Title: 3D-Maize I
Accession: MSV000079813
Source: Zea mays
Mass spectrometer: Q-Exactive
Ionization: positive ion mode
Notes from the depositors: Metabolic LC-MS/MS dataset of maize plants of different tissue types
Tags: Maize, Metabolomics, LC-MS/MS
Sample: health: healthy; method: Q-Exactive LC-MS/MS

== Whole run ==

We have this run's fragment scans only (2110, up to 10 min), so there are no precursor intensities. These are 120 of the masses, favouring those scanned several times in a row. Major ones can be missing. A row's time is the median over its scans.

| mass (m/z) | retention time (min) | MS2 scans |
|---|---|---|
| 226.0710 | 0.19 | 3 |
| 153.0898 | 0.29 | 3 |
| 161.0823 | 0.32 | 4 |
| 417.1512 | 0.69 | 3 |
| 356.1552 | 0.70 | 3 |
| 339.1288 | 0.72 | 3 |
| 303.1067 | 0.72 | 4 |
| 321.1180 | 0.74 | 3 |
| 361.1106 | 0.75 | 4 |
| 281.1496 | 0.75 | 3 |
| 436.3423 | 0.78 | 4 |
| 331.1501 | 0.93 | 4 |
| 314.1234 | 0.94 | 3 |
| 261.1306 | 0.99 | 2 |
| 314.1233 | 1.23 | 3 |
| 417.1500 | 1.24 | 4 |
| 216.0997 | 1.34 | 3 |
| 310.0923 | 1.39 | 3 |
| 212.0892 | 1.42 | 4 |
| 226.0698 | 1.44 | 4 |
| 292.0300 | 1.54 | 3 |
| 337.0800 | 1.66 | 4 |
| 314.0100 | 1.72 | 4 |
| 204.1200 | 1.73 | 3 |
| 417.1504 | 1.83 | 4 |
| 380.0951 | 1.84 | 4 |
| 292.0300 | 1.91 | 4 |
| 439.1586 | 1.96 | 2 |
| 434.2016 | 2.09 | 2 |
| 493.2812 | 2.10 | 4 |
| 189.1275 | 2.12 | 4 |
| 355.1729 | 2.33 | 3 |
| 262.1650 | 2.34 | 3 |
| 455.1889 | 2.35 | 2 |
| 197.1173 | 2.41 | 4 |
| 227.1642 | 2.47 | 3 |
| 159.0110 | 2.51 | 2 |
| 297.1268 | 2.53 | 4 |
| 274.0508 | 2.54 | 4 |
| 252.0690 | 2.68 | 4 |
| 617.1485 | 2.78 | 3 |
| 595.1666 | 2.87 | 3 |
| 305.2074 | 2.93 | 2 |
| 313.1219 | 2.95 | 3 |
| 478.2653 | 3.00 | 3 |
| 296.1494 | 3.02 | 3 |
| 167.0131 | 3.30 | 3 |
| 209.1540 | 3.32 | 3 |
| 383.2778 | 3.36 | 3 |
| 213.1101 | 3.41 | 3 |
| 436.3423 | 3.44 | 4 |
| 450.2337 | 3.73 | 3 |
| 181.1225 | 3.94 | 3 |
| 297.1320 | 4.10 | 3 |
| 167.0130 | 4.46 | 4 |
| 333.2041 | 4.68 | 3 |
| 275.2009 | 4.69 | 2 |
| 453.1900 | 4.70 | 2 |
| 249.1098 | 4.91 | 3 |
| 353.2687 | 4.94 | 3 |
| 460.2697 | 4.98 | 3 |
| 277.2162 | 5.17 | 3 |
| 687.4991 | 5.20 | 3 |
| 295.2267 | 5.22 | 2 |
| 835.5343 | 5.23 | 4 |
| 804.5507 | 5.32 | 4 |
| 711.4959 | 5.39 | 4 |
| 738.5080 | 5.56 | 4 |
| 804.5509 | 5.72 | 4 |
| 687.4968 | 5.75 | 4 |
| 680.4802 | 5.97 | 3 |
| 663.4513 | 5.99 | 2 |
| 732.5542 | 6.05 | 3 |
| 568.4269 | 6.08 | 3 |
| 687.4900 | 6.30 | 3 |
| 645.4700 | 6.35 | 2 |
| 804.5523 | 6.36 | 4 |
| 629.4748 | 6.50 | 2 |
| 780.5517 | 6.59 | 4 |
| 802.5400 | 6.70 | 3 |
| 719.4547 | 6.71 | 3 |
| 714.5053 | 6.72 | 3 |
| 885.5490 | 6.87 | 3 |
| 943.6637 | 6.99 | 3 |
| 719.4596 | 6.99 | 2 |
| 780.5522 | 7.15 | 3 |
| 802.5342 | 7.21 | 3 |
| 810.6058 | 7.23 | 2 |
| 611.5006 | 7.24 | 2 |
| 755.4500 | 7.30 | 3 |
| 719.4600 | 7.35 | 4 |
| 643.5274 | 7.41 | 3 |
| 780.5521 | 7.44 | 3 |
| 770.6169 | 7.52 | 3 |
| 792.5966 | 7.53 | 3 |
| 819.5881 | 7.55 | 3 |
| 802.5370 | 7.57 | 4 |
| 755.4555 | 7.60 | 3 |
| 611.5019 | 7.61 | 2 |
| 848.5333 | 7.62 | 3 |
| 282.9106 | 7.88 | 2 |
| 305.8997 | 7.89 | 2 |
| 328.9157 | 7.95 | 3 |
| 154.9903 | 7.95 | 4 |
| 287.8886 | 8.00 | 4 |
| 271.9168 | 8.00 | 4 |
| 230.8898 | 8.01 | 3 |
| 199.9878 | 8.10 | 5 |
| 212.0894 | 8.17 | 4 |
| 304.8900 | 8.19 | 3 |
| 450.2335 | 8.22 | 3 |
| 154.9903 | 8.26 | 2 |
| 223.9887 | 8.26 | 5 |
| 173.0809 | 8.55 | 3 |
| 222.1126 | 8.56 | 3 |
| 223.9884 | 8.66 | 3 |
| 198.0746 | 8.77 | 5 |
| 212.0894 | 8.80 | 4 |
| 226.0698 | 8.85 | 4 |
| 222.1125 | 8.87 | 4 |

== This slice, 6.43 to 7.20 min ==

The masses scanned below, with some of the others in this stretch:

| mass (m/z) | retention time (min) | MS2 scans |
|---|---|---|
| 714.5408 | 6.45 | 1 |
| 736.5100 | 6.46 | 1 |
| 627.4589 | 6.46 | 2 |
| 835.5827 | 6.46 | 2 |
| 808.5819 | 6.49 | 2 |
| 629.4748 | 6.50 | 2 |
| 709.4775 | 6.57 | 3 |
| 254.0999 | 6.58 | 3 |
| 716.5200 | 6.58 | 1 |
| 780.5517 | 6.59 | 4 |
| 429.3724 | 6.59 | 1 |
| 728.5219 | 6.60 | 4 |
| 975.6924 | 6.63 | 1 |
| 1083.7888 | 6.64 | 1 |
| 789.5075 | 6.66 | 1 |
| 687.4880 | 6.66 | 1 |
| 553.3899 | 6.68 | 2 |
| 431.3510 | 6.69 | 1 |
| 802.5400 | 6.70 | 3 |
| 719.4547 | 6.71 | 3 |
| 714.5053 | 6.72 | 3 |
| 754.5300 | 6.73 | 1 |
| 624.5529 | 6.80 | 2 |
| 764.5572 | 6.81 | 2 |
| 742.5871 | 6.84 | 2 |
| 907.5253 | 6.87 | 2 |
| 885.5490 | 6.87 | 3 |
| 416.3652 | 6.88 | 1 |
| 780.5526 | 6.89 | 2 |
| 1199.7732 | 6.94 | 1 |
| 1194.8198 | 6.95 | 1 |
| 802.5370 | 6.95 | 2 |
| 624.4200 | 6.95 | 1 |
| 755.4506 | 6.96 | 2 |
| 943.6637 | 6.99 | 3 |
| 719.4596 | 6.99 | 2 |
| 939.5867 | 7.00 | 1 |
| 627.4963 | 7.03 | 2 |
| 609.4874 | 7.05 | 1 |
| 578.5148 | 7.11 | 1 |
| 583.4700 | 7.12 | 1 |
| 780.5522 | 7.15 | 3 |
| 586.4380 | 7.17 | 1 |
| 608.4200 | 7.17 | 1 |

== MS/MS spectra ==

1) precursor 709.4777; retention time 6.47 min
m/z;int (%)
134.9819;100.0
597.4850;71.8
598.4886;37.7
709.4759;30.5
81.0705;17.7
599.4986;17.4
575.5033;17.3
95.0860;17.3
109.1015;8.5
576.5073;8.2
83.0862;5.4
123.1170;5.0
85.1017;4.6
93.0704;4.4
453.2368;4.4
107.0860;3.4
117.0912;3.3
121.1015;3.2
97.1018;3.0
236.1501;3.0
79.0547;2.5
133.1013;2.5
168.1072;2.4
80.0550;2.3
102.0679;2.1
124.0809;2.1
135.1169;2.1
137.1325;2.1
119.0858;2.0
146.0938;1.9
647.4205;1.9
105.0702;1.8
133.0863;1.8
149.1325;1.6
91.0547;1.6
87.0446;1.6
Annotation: Ion C38H71NaO8P+, likely [M+Na]+ of C38H71O8P; structure open. Confidence 0.99.
Chance of each structure for C38H71O8P [M+Na]+: CCCCCC=CCC=CCCCCCCCC(=O)OC(COC(=O)CCCCCCCCCCCCCCC)COP(=O)(O)OC: 21%; CCCC=CCC=CCCCCCCCC(=O)OC(COC(=O)CCCCCCCCCCCCCCCCC)COP(=O)(O)OC: 4%; CCCCCC=CCC=CCCCCCCCCCC(=O)OC(COC(=O)CCCCCCCCCCCCC)COP(=O)(O)OC: 3%; CCCCCCC=CCC=CCCCCCCCC(=O)OC(COC(=O)CCCCCCCCCCCCCC)COP(=O)(O)OC: 3%; something else: 69%
Annotated peaks: m/z 81.0705 C6H9+; m/z 83.0862 C6H11+; m/z 85.1017 C6H13+; m/z 93.0704 C7H9+; m/z 95.0860 C7H11+; m/z 109.1015 C8H13+; m/z 123.1170 C9H15+; m/z 134.9819 CH5NaO4P+; m/z 709.4759 precursor

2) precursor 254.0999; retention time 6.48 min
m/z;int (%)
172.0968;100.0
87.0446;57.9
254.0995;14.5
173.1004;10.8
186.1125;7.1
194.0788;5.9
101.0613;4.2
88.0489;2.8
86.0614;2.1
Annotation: Tentatively 2-[acetyl(2-acetyloxyethyl)amino]ethyl acetate, CC(=O)OCCN(CCOC(C)=O)C(C)=O (C10H17NO5, [M+Na]+). Confidence 0.65.
Chance of each structure for C10H17NO5 [M+Na]+: 2-[acetyl(2-acetyloxyethyl)amino]ethyl acetate, CC(=O)OCCN(CCOC(C)=O)C(C)=O: 65%; something else: 35%
Annotated peaks: m/z 87.0446 C4H7O2+; m/z 172.0968 C8H14NO3+ (loss of C2H3NaO2); m/z 186.1125 C9H16NO3+ (loss of CHNaO2); m/z 194.0788 C8H13NNaO3+ (loss of C2H4O2); m/z 254.0995 precursor

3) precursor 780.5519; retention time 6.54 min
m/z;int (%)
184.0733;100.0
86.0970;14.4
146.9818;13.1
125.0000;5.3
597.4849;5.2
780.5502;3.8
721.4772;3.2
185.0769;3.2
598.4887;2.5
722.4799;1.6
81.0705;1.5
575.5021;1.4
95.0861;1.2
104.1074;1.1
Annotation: Likely the lipid PC 36:5 (C44H78NO8P, [M+H]+). Confidence 0.82.
Annotated peaks: m/z 86.0970 C5H12N+; m/z 125.0000 C2H6O4P+; m/z 184.0733 C5H15NO4P+; m/z 597.4849 C32H70O7P+; m/z 780.5502 precursor

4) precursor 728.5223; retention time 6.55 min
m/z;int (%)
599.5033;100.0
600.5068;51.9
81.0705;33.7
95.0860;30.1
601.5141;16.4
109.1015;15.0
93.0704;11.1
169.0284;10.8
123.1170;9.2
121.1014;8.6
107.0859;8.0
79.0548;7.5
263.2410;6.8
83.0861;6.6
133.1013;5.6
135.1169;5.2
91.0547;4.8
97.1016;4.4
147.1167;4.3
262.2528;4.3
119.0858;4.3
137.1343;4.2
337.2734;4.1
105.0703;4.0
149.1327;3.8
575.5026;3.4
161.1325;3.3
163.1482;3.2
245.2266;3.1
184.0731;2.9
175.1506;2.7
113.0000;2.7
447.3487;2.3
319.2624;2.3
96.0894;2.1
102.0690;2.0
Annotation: Likely CCCCCC=CCC=CCCCCCCCC(=O)OCC(COP(=O)(O)OC)OC(=O)CCCCCCCC=CCC=CCCCCC or a close isomer (C40H71O8P, [M+NH4]+). Confidence 0.72.
Annotated peaks: m/z 79.0548 C6H7+; m/z 81.0705 C6H9+; m/z 83.0861 C6H11+; m/z 91.0547 C7H7+; m/z 93.0704 C7H9+; m/z 95.0860 C7H11+; m/z 97.1016 C7H13+; m/z 107.0859 C8H11+; m/z 109.1015 C8H13+; m/z 119.0858 C9H11+; m/z 121.1014 C9H13+; m/z 123.1170 C9H15+; m/z 133.1013 C10H13+; m/z 135.1169 C10H15+; m/z 147.1167 C11H15+; m/z 262.2528 C18H32N+; m/z 337.2734 C21H37O3+; m/z 599.5033 C39H67O4+

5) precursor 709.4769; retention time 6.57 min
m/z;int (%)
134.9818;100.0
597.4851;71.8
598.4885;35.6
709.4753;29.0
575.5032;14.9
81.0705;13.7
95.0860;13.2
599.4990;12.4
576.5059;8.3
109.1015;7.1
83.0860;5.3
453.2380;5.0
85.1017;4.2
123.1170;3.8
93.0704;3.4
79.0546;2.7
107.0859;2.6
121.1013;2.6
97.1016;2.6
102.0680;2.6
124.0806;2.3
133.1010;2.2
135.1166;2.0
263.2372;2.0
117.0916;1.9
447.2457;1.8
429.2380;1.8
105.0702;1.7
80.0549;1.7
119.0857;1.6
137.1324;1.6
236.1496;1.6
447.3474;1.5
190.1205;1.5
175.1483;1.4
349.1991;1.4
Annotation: Ion C38H71NaO8P+, likely [M+Na]+ of C38H71O8P; structure open. Confidence 0.99. Class: Glycerophospholipids.
Chance of each structure for C38H71O8P [M+Na]+: CCCCCC=CCC=CCCCCCCCC(=O)OC(COC(=O)CCCCCCCCCCCCCCC)COP(=O)(O)OC: 21%; CCCC=CCC=CCCCCCCCC(=O)OC(COC(=O)CCCCCCCCCCCCCCCCC)COP(=O)(O)OC: 4%; CCCCCC=CCC=CCCCCCCCCCC(=O)OC(COC(=O)CCCCCCCCCCCCC)COP(=O)(O)OC: 3%; CCCCCCC=CCC=CCCCCCCCC(=O)OC(COC(=O)CCCCCCCCCCCCCC)COP(=O)(O)OC: 3%; something else: 69%
Annotated peaks: m/z 81.0705 C6H9+; m/z 83.0860 C6H11+; m/z 85.1017 C6H13+; m/z 95.0860 C7H11+; m/z 109.1015 C8H13+; m/z 134.9818 CH5NaO4P+; m/z 453.2380 C22H39NaO6P+; m/z 709.4753 precursor

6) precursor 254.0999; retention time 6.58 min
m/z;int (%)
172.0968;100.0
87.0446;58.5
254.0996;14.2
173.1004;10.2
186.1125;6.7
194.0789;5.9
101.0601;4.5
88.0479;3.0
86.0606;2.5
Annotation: Tentatively 2-[acetyl(2-acetyloxyethyl)amino]ethyl acetate, CC(=O)OCCN(CCOC(C)=O)C(C)=O (C10H17NO5, [M+Na]+). Confidence 0.65.
Chance of each structure for C10H17NO5 [M+Na]+: 2-[acetyl(2-acetyloxyethyl)amino]ethyl acetate, CC(=O)OCCN(CCOC(C)=O)C(C)=O: 65%; something else: 35%
Annotated peaks: m/z 87.0446 C4H7O2+; m/z 101.0601 C5H9O2+; m/z 172.0968 C8H14NO3+ (loss of C2H3NaO2); m/z 186.1125 C9H16NO3+ (loss of CHNaO2); m/z 194.0789 C8H13NNaO3+ (loss of C2H4O2); m/z 254.0996 precursor

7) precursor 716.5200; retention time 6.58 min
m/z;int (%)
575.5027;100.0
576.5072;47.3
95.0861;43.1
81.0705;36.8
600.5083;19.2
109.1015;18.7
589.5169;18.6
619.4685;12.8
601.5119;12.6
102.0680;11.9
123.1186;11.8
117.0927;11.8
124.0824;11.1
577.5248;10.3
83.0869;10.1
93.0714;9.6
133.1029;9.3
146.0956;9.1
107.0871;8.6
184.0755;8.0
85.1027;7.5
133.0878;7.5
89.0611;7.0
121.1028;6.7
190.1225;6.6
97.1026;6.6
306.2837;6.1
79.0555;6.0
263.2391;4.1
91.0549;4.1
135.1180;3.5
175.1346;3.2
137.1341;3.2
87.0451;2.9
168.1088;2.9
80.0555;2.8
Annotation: Best ion formula, uncertain: C39H75NO8P+. Confidence 0.86. Class: Glycerophospholipids. This scan alone may not settle the call.
Annotated peaks: m/z 79.0555 C6H7+; m/z 81.0705 C6H9+; m/z 91.0549 C7H7+; m/z 95.0861 C7H11+; m/z 109.1015 C8H13+; m/z 184.0755 C12H10NO+; m/z 190.1225 C12H16NO+; m/z 575.5027 C37H67O4+

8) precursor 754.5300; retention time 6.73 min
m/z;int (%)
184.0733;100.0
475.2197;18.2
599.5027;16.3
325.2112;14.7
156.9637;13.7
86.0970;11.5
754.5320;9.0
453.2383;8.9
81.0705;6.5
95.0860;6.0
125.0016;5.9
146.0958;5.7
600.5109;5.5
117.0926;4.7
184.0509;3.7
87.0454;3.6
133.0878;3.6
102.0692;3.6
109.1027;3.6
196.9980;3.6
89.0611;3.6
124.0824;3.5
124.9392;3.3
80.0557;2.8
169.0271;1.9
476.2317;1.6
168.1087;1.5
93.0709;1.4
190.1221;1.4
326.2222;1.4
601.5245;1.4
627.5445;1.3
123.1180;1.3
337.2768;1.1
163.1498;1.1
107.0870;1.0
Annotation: Small ions: 95.0860 C7H11+, 86.0970 C5H12N+, 81.0705 C6H9+. No formula scored well. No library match.

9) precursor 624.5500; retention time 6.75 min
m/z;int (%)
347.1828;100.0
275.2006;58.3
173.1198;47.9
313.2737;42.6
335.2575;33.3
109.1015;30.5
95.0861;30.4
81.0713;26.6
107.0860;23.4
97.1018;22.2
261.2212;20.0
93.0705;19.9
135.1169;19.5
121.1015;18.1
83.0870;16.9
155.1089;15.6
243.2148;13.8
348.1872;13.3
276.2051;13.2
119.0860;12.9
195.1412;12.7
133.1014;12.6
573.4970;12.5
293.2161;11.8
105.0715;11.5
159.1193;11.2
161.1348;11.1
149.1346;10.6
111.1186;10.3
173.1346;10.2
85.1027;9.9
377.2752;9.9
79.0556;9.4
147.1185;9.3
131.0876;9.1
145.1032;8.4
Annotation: Small ions: 135.1169 C10H15+, 133.1014 C10H13+, 121.1015 C9H13+, 119.0860 C9H11+, 109.1015 C8H13+, 107.0860 C8H11+, 97.1018 C7H13+, 95.0861 C7H11+, 93.0705 C7H9+. No formula scored well. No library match.

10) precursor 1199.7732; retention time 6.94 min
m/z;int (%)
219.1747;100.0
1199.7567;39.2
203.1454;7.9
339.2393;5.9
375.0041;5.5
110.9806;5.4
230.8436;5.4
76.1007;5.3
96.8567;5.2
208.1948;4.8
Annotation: Tentatively Antioxidant 1010, CC(C)(C)c1cc(CCC(=O)OCC(COC(=O)CCc2cc(C(C)(C)C)c(O)c(C(C)(C)C)c2)(COC(=O)CCc2cc(C(C)(C)C)c(O)c(C(C)(C)C)c2)COC(=O)CCc2cc(C(C)(C)C)c(O)c(C(C)(C)C)c2)cc(C(C)(C)C)c1O (C73H108O12, [M+Na]+). Confidence 0.66. Class: Carboxylic acids and derivatives.
Chance of each structure for C73H108O12 [M+Na]+: Antioxidant 1010, CC(C)(C)c1cc(CCC(=O)OCC(COC(=O)CCc2cc(C(C)(C)C)c(O)c(C(C)(C)C)c2)(COC(=O)CCc2cc(C(C)(C)C)c(O)c(C(C)(C)C)c2)COC(=O)CCc2cc(C(C)(C)C)c(O)c(C(C)(C)C)c2)cc(C(C)(C)C)c1O: 66%; something else: 34%
Annotated peaks: m/z 219.1747 C15H23O+; m/z 339.2393 C16H35O7+

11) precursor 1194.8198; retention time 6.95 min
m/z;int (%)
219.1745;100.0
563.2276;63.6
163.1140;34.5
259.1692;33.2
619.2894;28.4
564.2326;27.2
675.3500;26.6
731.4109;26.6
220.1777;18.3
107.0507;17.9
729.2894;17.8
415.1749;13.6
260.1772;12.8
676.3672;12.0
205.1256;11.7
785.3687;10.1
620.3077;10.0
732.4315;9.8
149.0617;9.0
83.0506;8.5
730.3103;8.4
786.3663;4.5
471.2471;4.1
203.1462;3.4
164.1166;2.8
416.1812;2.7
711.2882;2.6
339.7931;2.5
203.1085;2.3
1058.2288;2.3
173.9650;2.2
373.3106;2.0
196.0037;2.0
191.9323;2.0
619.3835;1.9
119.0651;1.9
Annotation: Appears at about the same time as scan 10, and together they fit one molecule, C73H108O12, as [M+Na]+ there and [M+NH4]+ here. The ion is then C73H112NO12+.

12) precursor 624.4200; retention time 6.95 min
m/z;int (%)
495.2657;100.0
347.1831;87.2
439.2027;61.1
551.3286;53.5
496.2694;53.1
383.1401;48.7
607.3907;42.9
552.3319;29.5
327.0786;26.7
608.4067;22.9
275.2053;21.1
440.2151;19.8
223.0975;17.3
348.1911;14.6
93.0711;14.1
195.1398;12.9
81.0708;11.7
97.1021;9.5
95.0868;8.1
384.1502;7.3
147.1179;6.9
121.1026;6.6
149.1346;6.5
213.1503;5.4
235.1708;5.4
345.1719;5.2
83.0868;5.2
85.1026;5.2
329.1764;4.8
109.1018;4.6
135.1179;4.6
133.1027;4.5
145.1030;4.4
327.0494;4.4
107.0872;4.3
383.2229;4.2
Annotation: Small ions: 147.1179 C11H15+, 97.1021 C7H13+, 81.0708 C6H9+. No formula scored well. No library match.

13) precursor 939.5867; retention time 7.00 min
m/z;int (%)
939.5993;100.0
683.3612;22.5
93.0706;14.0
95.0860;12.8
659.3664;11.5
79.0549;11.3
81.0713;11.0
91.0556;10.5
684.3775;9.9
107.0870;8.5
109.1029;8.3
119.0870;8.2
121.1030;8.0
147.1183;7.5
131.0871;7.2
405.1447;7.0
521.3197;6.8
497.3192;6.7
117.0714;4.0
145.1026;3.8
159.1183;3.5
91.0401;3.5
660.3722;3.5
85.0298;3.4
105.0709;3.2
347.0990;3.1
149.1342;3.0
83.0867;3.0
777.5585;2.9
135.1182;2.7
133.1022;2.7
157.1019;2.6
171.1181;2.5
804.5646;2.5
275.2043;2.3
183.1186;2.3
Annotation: Small ions: 171.1181 C13H15+, 157.1019 C12H13+, 133.1022 C10H13+, 105.0709 C8H9+, 95.0860 C7H11+, 93.0706 C7H9+, 79.0549 C6H7+. No formula scored well. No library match.

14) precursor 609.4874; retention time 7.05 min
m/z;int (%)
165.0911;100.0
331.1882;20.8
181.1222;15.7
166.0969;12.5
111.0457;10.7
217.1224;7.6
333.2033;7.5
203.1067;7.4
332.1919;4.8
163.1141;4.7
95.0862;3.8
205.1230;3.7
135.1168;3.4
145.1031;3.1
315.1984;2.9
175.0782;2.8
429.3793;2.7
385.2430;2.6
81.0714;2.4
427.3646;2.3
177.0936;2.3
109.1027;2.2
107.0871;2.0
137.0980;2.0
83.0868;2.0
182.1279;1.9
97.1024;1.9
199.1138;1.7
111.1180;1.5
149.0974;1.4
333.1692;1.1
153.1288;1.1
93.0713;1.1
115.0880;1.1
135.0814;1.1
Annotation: The ion is C40H65O4+. This scan alone may not settle the call. Confidence 0.90.
Annotated peaks: m/z 165.0911 C10H13O2+; m/z 181.1222 C11H17O2+; m/z 203.1067 C13H15O2+; m/z 217.1224 C14H17O2+

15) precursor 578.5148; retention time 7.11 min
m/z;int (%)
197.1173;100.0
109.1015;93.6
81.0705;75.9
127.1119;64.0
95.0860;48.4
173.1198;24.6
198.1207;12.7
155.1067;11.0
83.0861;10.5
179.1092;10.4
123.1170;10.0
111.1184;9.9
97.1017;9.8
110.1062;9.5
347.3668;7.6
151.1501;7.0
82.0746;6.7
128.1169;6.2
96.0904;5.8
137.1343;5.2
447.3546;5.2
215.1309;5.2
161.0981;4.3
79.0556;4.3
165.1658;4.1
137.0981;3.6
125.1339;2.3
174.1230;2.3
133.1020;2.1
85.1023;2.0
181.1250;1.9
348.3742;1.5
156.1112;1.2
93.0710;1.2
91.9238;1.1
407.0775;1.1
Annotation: Tentative formulas, best first: C36H68NO4+, score 0.89. Assuming C36H68NO4+: fragment formulas: 347.3668 C25H47+, 197.1173 C11H17O3+, 155.1067 C9H15O2+, 127.1119 C8H15O+, 123.1170 C9H15+, 109.1015 C8H13+, 97.1017 C7H13+, 95.0860 C7H11+, 83.0861 C6H11+, 81.0705 C6H9+. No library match.

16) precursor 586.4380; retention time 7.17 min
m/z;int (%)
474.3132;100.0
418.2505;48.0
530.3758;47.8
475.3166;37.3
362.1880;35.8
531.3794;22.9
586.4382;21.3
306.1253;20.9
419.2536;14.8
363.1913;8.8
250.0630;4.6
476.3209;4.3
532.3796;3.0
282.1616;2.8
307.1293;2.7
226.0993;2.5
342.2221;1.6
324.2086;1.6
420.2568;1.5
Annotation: Ion C36H61NO3P+, likely [M+H]+ of C36H60NO3P; structure open. Confidence 0.83.
Chance of each structure for C36H60NO3P [M+H]+: CCCCN(CCCC)P(=O)(Oc1ccc(C(C)(C)C)cc1C(C)(C)C)Oc1ccc(C(C)(C)C)cc1C(C)(C)C (in silico): 11%; CC(C)(C)c1cc(C(C)(C)C)c(OP(N)(=O)Oc2c(C(C)(C)C)cc(C(C)(C)C)cc2C(C)(C)C)c(C(C)(C)C)c1 (in silico): 3%; something else: 86%
Annotated peaks: m/z 250.0630 C12H13NO3P+; m/z 306.1253 C16H21NO3P+; m/z 362.1880 C20H29NO3P+; m/z 418.2505 C24H37NO3P+; m/z 474.3132 C28H45NO3P+; m/z 530.3758 C32H53NO3P+ (loss of C4H8); m/z 586.4382 precursor

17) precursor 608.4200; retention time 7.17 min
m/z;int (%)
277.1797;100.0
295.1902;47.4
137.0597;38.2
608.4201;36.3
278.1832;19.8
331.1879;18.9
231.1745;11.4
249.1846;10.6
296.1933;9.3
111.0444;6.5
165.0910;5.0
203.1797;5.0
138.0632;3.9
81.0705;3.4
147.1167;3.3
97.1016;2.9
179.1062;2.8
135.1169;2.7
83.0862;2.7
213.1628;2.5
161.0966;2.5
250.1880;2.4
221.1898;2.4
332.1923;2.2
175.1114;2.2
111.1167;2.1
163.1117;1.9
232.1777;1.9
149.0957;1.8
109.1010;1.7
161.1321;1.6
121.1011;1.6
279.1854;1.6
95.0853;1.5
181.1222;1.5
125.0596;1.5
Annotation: Appears at about the same time as scan 16, and together they fit one molecule, C36H60NO3P, as [M+H]+ there and [M+Na]+ here. So this ion is probably C36H60NNaO3P+.

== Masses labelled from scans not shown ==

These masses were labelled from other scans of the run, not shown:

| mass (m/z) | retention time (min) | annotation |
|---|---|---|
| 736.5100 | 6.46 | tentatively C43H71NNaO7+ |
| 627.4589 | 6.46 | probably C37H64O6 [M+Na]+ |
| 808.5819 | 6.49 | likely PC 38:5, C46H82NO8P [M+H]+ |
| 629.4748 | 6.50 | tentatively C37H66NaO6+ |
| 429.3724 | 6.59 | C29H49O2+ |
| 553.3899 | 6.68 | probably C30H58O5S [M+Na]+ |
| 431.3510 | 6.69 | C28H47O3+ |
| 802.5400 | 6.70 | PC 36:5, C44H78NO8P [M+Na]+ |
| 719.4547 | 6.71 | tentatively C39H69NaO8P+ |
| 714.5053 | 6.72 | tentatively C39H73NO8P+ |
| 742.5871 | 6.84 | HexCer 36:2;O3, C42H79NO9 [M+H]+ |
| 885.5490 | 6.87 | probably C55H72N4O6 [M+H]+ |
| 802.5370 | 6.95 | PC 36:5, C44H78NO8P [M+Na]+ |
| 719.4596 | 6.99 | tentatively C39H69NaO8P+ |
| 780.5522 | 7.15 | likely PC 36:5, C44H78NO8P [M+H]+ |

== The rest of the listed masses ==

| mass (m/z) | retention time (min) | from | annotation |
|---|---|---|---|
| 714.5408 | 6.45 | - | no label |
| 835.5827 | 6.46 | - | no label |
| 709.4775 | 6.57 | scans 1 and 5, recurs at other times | probably C38H71O8P [M+Na]+ (perhaps background, or a peak's tail) |
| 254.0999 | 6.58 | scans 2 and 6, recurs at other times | tentatively 2-[acetyl(2-acetyloxyethyl)amino]ethyl acetate, C10H17NO5 [M+Na]+, usually a lab contaminant (perhaps background, or a peak's tail) |
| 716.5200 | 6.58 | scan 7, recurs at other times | tentatively C39H75NO8P+ (perhaps background, or a peak's tail) |
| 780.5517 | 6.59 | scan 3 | likely PC 36:5, C44H78NO8P [M+H]+ |
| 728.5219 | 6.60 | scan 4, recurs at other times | likely CCCCCC=CCC=CCCCCCCCC(=O)OCC(COP(=O)(O)OC)OC(=O)CCCCCCCC=CCC=CCCCCC or an isomer, C40H71O8P [M+NH4]+ (perhaps background, or a peak's tail) |
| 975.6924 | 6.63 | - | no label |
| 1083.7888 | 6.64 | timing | probably [2M+Na]+ of the molecule that gives 553.3899 (C30H58O5S) |
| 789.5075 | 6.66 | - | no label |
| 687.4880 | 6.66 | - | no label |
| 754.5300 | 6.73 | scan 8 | no label |
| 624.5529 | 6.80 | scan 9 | no label |
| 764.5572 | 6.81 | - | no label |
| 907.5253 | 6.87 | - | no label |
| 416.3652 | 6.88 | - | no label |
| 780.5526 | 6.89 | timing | probably [M+H]+ of the molecule that gives 802.5370 (PC 36:5) |
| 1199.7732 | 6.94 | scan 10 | tentatively Antioxidant 1010, C73H108O12 [M+Na]+, usually a lab contaminant |
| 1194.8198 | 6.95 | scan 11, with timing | probably [M+NH4]+ of the molecule that gives 1199.7732 (tentatively Antioxidant 1010), usually a lab contaminant |
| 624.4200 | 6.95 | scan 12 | no label |
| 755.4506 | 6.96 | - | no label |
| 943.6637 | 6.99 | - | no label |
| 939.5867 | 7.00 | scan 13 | no label |
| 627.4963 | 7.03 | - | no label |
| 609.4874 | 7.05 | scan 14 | probably C40H65O4+ |
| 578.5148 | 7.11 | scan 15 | no label |
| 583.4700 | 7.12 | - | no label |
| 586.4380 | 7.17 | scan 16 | probably C36H60NO3P [M+H]+ |
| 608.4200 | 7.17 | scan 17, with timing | probably [M+Na]+ of the molecule that gives 586.4380 (C36H60NO3P) |

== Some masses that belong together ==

- At 6.68 min, 2 masses probably come from one molecule, C30H58O5S: 553.3899 [M+Na]+ and 1083.7888 [2M+Na]+.
- At 6.94 min, 2 masses probably come from one molecule, tentatively Antioxidant 1010 (C73H108O12), usually a lab contaminant: 1199.7732 [M+Na]+ and 1194.8198 [M+NH4]+.
- At 6.95 min, 2 masses probably come from one molecule, PC 36:5 (C44H78NO8P): 802.5370 [M+Na]+ and 780.5526 [M+H]+.
- At 7.17 min, 2 masses probably come from one molecule, C36H60NO3P: 586.4380 [M+H]+ and 608.4200 [M+Na]+.